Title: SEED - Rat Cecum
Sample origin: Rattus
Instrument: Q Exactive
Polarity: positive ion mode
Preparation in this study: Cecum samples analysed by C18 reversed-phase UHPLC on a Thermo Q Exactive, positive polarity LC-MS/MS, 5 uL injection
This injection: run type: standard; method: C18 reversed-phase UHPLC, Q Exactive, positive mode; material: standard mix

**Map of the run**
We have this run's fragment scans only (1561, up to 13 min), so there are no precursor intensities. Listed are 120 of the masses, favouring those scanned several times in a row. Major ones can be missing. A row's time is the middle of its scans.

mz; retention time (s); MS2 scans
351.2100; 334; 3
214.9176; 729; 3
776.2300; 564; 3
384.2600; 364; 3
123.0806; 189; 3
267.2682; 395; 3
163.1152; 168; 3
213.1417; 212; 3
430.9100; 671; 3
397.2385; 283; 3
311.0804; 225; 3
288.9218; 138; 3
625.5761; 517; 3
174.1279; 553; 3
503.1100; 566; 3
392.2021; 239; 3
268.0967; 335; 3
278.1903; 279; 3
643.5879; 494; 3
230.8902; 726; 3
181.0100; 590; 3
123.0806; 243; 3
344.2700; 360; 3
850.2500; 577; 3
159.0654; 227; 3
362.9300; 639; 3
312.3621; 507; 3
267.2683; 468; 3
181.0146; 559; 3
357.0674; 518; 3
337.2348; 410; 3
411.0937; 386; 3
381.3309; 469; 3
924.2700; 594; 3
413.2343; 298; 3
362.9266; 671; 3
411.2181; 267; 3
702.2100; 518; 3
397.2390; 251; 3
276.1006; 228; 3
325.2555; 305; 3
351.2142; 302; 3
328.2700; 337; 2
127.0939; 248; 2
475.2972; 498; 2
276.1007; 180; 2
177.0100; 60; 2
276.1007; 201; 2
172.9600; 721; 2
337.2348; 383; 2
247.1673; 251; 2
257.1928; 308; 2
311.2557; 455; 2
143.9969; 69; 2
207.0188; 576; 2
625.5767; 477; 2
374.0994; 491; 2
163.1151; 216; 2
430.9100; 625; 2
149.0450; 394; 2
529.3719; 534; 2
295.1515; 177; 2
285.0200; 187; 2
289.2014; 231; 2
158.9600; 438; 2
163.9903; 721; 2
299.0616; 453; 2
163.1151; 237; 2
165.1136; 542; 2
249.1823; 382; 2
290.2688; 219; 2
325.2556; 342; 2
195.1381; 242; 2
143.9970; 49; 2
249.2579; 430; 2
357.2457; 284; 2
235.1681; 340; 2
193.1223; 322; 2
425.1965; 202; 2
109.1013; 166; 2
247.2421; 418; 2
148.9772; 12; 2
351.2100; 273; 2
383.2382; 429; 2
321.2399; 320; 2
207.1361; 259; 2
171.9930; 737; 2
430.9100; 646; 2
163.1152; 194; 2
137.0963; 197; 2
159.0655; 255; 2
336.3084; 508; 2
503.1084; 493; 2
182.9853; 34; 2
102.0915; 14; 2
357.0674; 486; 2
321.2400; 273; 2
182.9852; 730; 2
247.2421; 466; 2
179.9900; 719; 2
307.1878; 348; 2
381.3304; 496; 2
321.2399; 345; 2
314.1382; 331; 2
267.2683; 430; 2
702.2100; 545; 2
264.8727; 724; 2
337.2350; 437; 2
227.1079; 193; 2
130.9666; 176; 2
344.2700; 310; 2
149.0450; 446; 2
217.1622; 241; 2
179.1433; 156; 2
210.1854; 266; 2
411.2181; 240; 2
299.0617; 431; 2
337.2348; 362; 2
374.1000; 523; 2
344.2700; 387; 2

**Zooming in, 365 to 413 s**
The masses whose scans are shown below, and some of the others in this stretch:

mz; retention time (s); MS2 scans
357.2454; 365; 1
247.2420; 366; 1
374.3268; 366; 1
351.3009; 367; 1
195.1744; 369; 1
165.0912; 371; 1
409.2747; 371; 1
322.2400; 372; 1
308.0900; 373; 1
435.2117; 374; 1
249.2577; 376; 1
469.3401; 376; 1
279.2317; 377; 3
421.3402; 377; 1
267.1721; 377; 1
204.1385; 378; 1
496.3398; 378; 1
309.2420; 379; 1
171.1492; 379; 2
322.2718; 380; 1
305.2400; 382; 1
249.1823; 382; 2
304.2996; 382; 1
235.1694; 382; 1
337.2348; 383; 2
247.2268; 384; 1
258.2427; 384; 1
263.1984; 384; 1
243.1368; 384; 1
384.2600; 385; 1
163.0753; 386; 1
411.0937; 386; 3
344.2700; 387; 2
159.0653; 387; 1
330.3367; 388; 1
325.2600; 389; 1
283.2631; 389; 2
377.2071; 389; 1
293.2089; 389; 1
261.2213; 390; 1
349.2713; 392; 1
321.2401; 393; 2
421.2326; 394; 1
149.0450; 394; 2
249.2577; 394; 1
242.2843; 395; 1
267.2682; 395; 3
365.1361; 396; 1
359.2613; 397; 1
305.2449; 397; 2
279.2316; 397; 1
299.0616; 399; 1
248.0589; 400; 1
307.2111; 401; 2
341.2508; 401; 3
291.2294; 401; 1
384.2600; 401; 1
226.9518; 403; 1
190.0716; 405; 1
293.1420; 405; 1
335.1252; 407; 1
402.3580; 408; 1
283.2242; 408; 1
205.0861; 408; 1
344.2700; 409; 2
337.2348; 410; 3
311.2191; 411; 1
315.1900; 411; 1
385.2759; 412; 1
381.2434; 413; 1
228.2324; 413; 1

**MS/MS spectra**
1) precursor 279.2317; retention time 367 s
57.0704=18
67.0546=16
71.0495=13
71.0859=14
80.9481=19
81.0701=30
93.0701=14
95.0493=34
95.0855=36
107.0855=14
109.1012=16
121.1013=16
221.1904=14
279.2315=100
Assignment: The ion is C18H31O2+. (p = 1.00).
Peaks:
  57.0704 C4H9+
  67.0546 C5H7+
  71.0495 C4H7O+
  71.0859 C5H11+
  81.0701 C6H9+
  93.0701 C7H9+
  95.0493 C6H7O+
  95.0855 C7H11+
  107.0855 C8H11+
  109.1012 C8H13+
  121.1013 C9H13+
  221.1904 C15H25O+ (C3H6O lost)
  279.2315 C18H31O2+ (precursor)

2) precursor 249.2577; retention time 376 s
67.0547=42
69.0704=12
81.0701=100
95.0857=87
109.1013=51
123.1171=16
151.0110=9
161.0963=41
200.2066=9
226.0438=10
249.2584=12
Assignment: The ion is C18H33+. (p = 1.00).
Peaks:
  67.0547 C5H7+
  69.0704 C5H9+
  81.0701 C6H9+
  95.0857 C7H11+
  109.1013 C8H13+
  123.1171 C9H15+
  249.2584 C18H33+ (precursor)

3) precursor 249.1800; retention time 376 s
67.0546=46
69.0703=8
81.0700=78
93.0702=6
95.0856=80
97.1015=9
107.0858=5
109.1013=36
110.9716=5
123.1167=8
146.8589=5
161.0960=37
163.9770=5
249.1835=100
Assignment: By mass alone: 97.1015 C7H13+, 69.0703 C5H9+. Ranked ion formulas (unconfirmed): C11H25N2O4+ 0.19.

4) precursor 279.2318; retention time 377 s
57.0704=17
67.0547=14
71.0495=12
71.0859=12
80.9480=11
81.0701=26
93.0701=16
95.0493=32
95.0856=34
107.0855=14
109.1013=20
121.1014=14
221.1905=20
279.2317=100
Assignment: The ion is C18H31O2+. (p = 1.00).
Peaks:
  57.0704 C4H9+
  67.0547 C5H7+
  71.0495 C4H7O+
  71.0859 C5H11+
  81.0701 C6H9+
  93.0701 C7H9+
  95.0493 C6H7O+
  95.0856 C7H11+
  107.0855 C8H11+
  109.1013 C8H13+
  121.1014 C9H13+
  221.1905 C15H25O+ (C3H6O lost)
  279.2317 C18H31O2+ (precursor)

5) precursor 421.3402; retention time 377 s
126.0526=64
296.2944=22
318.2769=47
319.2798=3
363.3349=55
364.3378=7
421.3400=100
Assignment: Likely pendecamaine, CCCCCCCCCCCCCCCC(=O)NCCC[N+](C)(C)CC(=O)[O-] or a close isomer (C23H46N2O3, [M+Na]+). (p = 0.78).
Peaks:
  126.0526 C4H9NNaO2+
  296.2944 C19H38NO+
  318.2769 C19H37NNaO+
  363.3349 C21H44N2NaO+ (C2H2O2 lost)
  421.3400 C23H46N2NaO3+ (precursor)

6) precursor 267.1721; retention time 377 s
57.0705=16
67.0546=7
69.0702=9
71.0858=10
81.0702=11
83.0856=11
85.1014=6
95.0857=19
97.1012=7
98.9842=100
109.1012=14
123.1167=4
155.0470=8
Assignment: Ranked ion formulas (unconfirmed): C12H28O4P+ 0.65; C14H28KO2+ 0.09. The first would be C12H27O4P as [M+H]+. Assuming C12H28O4P+: peaks explained: 155.0470 C4H12O4P+, 109.1012 C8H13+, 98.9842 H4O4P+, 97.1012 C7H13+, 95.0857 C7H11+, 85.1014 C6H13+, 83.0856 C6H11+, 81.0702 C6H9+, 71.0858 C5H11+, 69.0702 C5H9+, 67.0546 C5H7+, 57.0705 C4H9+. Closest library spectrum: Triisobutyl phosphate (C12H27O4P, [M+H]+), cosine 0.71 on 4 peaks; too weak to name it.

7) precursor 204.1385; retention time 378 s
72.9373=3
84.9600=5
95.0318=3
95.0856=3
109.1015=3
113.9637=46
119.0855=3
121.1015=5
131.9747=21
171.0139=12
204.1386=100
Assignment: By mass alone: 121.1015 C9H13+, 119.0855 C9H11+, 109.1015 C8H13+, 95.0856 C7H11+.

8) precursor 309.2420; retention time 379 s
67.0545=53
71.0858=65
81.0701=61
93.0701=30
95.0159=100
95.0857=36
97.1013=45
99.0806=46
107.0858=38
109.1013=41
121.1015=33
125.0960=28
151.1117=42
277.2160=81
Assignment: The ion is C19H33O3+. (p = 1.00). Likely class: Fatty Acyls.
Peaks:
  67.0545 C5H7+
  71.0858 C5H11+
  81.0701 C6H9+
  93.0701 C7H9+
  95.0857 C7H11+
  97.1013 C7H13+
  99.0806 C6H11O+
  107.0858 C8H11+
  109.1013 C8H13+
  121.1015 C9H13+
  125.0960 C8H13O+
  151.1117 C10H15O+
  277.2160 C18H29O2+ (CH4O lost)

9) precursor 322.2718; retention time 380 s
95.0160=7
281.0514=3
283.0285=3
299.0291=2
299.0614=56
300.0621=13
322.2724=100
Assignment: Reads as siloxane background ion. (p = 0.95)

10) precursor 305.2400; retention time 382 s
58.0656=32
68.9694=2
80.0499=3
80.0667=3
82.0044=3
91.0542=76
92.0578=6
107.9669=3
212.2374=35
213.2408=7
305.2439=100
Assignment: By mass alone: 91.0542 C7H7+, 58.0656 C3H8N+. Possible markers: 91.0542 (benzyl or tropylium).

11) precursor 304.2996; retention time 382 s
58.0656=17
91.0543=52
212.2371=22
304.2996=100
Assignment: The ion is C21H38N+. (p = 1.00).
Peaks:
  58.0656 C3H8N+
  91.0543 C7H7+
  212.2371 C14H30N+ (C7H8 lost)
  304.2996 C21H38N+ (precursor)

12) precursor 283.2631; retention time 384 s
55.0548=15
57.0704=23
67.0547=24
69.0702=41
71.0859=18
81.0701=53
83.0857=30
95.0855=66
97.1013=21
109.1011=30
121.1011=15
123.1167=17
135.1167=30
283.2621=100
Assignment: C18H35O2+; most likely C18H34O2 as [M+H]+. No structure assigned. (p = 0.80).
Peaks:
  55.0548 C4H7+
  57.0704 C4H9+
  67.0547 C5H7+
  69.0702 C5H9+
  71.0859 C5H11+
  81.0701 C6H9+
  83.0857 C6H11+
  95.0855 C7H11+
  97.1013 C7H13+
  109.1011 C8H13+
  121.1011 C9H13+
  123.1167 C9H15+
  135.1167 C10H15+
  283.2621 C18H35O2+ (precursor)

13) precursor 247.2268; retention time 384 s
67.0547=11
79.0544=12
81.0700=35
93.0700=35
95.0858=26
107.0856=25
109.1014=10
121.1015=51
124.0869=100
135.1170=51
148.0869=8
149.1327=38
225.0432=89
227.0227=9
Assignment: Unassigned.

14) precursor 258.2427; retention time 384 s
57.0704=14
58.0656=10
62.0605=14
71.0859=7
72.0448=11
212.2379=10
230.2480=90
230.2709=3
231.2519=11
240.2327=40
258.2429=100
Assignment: C15H32NO2+; most likely C15H31NO2 as [M+H]+. No structure assigned. (p = 0.93). Likely class: Carboxylic acids and derivatives.
Possible structures for C15H31NO2 [M+H]+ (probability):
  CCCCCCCCCCCCN(C=O)CCO (in silico) 0.20
  not listed 0.80
Peaks:
  57.0704 C4H9+
  58.0656 C3H8N+
  62.0605 C2H8NO+
  71.0859 C5H11+
  72.0448 C3H6NO+
  212.2379 C14H30N+ (CH2O2 lost)
  230.2480 C14H32NO+ (CO lost)
  240.2327 C15H30NO+ (H2O lost)
  258.2429 C15H32NO2+ (precursor)

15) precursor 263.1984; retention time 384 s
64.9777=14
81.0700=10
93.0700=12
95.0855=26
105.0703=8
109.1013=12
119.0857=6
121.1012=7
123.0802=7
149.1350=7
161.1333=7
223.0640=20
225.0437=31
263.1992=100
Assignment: The ion is C15H28NaO2+. This ion alone may not settle the call. (p = 0.98).
Peaks:
  81.0700 C6H9+
  93.0700 C7H9+
  95.0855 C7H11+
  105.0703 C8H9+
  109.1013 C8H13+
  119.0857 C9H11+
  121.1012 C9H13+
  123.0802 C8H11O+
  161.1333 C12H17+
  263.1992 C15H28NaO2+ (precursor)

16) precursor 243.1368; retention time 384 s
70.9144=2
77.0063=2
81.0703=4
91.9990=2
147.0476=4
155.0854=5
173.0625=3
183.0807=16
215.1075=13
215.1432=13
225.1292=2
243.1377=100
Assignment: Precursor loses CO to 215.1432. By mass alone: 155.0854 C12H11+, 81.0703 C6H9+.

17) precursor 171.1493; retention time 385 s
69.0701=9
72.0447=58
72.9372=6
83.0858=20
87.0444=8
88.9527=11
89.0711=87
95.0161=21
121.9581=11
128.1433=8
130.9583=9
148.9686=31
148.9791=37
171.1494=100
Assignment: C9H19N2O+; most likely C9H18N2O as [M+H]+. No structure assigned. (p = 0.92).
Possible structures for C9H18N2O [M+H]+ (probability):
  3-Cyclohexyl-1,1-dimethylurea, CN(C)C(=O)NC1CCCCC1 0.30
  not listed 0.70
Peaks:
  69.0701 C5H9+
  72.0447 C3H6NO+ (C6H13N lost)
  83.0858 C6H11+ (C3H8N2O lost)
  89.0711 C3H9N2O+ (C6H10 lost)
  128.1433 C8H18N+ (HNCO lost)
  171.1494 C9H19N2O+ (precursor)

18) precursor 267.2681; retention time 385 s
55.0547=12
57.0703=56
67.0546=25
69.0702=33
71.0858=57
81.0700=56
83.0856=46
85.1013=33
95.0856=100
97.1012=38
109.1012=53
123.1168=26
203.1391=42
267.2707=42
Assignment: The ion is C18H35O+. (p = 1.00). Likely class: Fatty Acyls.
Peaks:
  55.0547 C4H7+
  57.0703 C4H9+
  67.0546 C5H7+
  69.0702 C5H9+
  71.0858 C5H11+
  81.0700 C6H9+
  83.0856 C6H11+
  85.1013 C6H13+
  95.0856 C7H11+
  97.1012 C7H13+
  109.1012 C8H13+
  123.1168 C9H15+
  267.2707 C18H35O+ (precursor)

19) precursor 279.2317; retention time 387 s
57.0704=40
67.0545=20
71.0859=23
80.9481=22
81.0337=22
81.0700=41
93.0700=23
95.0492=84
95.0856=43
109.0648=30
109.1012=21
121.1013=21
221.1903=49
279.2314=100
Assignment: The ion is C18H31O2+. (p = 1.00).
Peaks:
  57.0704 C4H9+
  67.0545 C5H7+
  71.0859 C5H11+
  81.0337 C5H5O+
  81.0700 C6H9+
  93.0700 C7H9+
  95.0492 C6H7O+
  95.0856 C7H11+
  109.0648 C7H9O+
  109.1012 C8H13+
  121.1013 C9H13+
  221.1903 C15H25O+ (C3H6O lost)
  279.2314 C18H31O2+ (precursor)

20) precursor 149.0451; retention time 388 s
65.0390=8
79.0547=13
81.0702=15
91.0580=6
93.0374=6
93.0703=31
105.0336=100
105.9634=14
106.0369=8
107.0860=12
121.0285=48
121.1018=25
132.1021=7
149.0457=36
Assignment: By mass alone: 79.0547 C6H7+.

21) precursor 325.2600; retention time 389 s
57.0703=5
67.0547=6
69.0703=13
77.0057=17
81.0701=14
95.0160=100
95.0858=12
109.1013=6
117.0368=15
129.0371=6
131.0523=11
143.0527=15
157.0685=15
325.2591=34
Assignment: By mass alone: 109.1013 C8H13+, 95.0858 C7H11+, 81.0701 C6H9+, 69.0703 C5H9+, 67.0547 C5H7+, 57.0703 C4H9+.

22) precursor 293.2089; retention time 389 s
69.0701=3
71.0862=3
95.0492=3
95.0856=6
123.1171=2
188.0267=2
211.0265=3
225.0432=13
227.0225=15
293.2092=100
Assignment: By mass alone: 123.1171 C9H15+, 95.0856 C7H11+, 71.0862 C5H11+, 69.0701 C5H9+.

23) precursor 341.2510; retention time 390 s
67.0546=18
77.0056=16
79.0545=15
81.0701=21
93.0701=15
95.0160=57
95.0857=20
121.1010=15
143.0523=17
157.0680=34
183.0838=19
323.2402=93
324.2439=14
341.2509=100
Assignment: The ion is best explained as C20H37O2S+.
Peaks:
  67.0546 C5H7+
  77.0056 C2H5OS+
  79.0545 C6H7+
  81.0701 C6H9+
  93.0701 C7H9+
  95.0160 C2H7O2S+
  95.0857 C7H11+
  121.1010 C9H13+
  143.0523 C7H11OS+
  157.0680 C8H13OS+
  183.0838 C10H15OS+
  323.2402 C20H35OS+ (H2O lost)
  341.2509 C20H37O2S+ (precursor)

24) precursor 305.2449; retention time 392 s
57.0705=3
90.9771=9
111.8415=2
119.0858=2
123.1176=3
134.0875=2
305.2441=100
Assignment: The ion is C18H34NaO2+. This ion alone may not settle the call.

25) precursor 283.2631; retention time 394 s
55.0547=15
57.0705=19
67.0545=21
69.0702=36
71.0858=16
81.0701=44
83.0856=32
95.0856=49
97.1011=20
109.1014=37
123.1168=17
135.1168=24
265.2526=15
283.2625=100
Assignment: C18H35O2+; most likely C18H34O2 as [M+H]+. No structure assigned. (p = 0.80).
Peaks:
  55.0547 C4H7+
  57.0705 C4H9+
  67.0545 C5H7+
  69.0702 C5H9+
  71.0858 C5H11+
  81.0701 C6H9+
  83.0856 C6H11+
  95.0856 C7H11+
  97.1011 C7H13+
  109.1014 C8H13+
  123.1168 C9H15+
  135.1168 C10H15+
  265.2526 C18H33O+ (H2O lost)
  283.2625 C18H35O2+ (precursor)

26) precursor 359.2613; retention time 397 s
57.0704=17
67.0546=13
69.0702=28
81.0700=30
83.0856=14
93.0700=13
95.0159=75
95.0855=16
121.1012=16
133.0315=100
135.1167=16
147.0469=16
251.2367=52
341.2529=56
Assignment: By mass alone: 135.1167 C10H15+, 121.1012 C9H13+, 95.0855 C7H11+, 93.0700 C7H9+, 83.0856 C6H11+, 81.0700 C6H9+, 69.0702 C5H9+, 67.0546 C5H7+, 57.0704 C4H9+.

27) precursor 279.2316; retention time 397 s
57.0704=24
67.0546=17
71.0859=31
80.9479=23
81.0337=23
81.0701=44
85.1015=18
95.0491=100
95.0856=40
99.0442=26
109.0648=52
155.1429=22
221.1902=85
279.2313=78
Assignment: The ion is C18H31O2+. (p = 1.00).
Peaks:
  57.0704 C4H9+
  67.0546 C5H7+
  71.0859 C5H11+
  81.0337 C5H5O+
  81.0701 C6H9+
  85.1015 C6H13+
  95.0491 C6H7O+
  95.0856 C7H11+
  99.0442 C5H7O2+
  109.0648 C7H9O+
  155.1429 C10H19O+
  221.1902 C15H25O+ (C3H6O lost)
  279.2313 C18H31O2+ (precursor)

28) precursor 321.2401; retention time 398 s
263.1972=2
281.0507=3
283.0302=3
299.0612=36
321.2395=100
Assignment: Reads as siloxane background ion. (p = 0.95)

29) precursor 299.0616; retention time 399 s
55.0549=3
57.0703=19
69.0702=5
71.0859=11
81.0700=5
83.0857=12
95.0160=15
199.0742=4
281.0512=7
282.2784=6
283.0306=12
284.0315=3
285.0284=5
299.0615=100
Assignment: Precursor loses H2O to 281.0512. By mass alone: 83.0857 C6H11+, 81.0700 C6H9+, 71.0859 C5H11+, 69.0702 C5H9+, 57.0703 C4H9+, 55.0549 C4H7+.

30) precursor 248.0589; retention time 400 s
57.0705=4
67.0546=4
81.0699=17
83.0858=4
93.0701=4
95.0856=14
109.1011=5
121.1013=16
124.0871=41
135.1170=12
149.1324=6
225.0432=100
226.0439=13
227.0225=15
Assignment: By mass alone: 95.0856 C7H11+, 81.0699 C6H9+.

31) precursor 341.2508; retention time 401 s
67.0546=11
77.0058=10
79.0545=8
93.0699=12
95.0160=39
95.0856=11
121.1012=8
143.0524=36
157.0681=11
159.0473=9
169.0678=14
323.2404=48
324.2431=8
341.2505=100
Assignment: Formula only (level 4): ion C20H37O2S+; adduct uncertain.
Peaks:
  67.0546 C5H7+
  77.0058 C2H5OS+
  79.0545 C6H7+
  93.0699 C7H9+
  95.0160 C2H7O2S+
  95.0856 C7H11+
  121.1012 C9H13+
  143.0524 C7H11OS+
  157.0681 C8H13OS+
  159.0473 C7H11O2S+
  169.0678 C9H13OS+
  323.2404 C20H35OS+ (H2O lost)
  341.2505 C20H37O2S+ (precursor)

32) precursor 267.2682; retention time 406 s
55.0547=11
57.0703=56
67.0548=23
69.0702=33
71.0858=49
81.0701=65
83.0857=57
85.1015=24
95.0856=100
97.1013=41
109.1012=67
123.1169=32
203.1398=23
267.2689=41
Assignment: The ion is C18H35O+. (p = 1.00).
Peaks:
  55.0547 C4H7+
  57.0703 C4H9+
  67.0548 C5H7+
  69.0702 C5H9+
  71.0858 C5H11+
  81.0701 C6H9+
  83.0857 C6H11+
  85.1015 C6H13+
  95.0856 C7H11+
  97.1013 C7H13+
  109.1012 C8H13+
  123.1169 C9H15+
  267.2689 C18H35O+ (precursor)

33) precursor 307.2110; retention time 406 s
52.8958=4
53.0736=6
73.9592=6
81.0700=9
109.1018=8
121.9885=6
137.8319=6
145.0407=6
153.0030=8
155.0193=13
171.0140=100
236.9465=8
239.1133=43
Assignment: By mass alone: 109.1018 C8H13+, 81.0700 C6H9+.

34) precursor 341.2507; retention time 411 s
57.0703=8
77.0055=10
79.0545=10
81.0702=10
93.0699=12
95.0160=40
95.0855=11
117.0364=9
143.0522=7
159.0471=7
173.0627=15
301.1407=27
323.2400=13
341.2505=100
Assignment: Precursor loses H2O to 323.2400. By mass alone: 95.0855 C7H11+, 93.0699 C7H9+, 81.0702 C6H9+, 79.0545 C6H7+, 57.0703 C4H9+.

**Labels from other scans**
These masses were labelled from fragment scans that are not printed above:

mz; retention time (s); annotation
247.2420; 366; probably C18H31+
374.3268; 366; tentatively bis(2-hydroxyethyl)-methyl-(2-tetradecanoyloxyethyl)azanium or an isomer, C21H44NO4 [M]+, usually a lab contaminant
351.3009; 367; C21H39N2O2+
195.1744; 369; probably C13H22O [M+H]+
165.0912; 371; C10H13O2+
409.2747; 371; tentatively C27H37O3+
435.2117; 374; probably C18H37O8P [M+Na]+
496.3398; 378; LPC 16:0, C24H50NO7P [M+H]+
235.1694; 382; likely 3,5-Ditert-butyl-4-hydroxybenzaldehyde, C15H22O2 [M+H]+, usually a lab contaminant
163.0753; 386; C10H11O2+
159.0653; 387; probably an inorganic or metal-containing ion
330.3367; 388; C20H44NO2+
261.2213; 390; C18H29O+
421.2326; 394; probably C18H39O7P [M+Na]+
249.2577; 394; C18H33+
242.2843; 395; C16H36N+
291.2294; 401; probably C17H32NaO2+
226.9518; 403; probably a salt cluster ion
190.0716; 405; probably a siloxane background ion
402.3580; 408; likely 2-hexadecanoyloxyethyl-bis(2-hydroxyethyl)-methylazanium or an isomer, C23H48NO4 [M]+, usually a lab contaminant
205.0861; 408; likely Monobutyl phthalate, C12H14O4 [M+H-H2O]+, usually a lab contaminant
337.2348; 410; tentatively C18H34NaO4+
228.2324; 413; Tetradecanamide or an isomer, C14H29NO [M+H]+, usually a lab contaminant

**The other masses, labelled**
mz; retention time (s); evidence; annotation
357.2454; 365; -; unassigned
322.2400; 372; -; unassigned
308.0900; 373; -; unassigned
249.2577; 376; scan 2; C18H33+
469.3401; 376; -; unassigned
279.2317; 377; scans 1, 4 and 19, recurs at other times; C18H31O2+ (perhaps background, or a peak's tail)
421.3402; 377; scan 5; likely pendecamaine or an isomer, C23H46N2O3 [M+Na]+, usually a lab contaminant
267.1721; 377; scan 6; unassigned
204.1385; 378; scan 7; unassigned
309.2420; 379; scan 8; C19H33O3+
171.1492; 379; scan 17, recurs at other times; probably C9H18N2O [M+H]+ (perhaps background, or a peak's tail)
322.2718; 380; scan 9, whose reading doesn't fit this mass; unassigned
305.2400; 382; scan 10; unassigned
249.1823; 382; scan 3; unassigned
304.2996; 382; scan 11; C21H38N+
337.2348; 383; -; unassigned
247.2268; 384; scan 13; unassigned
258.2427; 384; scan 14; probably C15H31NO2 [M+H]+
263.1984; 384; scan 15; probably C15H28NaO2+
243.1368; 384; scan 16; unassigned
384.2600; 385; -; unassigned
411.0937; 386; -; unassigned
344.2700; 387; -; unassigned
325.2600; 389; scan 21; unassigned
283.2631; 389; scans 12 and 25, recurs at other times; probably C18H34O2 [M+H]+ (perhaps background, or a peak's tail)
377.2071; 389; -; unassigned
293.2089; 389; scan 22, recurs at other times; unassigned (perhaps background, or a peak's tail)
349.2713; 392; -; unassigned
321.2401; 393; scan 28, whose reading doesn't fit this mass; unassigned
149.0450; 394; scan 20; unassigned
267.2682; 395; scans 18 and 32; C18H35O+
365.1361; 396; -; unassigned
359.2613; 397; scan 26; unassigned
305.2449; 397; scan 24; probably C18H34NaO2+
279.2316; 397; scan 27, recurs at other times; C18H31O2+ (perhaps background, or a peak's tail)
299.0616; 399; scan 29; unassigned
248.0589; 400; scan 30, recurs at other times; unassigned (perhaps background, or a peak's tail)
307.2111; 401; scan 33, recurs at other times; unassigned (perhaps background, or a peak's tail)
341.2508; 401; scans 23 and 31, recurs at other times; C20H37O2S+ (perhaps background, or a peak's tail)
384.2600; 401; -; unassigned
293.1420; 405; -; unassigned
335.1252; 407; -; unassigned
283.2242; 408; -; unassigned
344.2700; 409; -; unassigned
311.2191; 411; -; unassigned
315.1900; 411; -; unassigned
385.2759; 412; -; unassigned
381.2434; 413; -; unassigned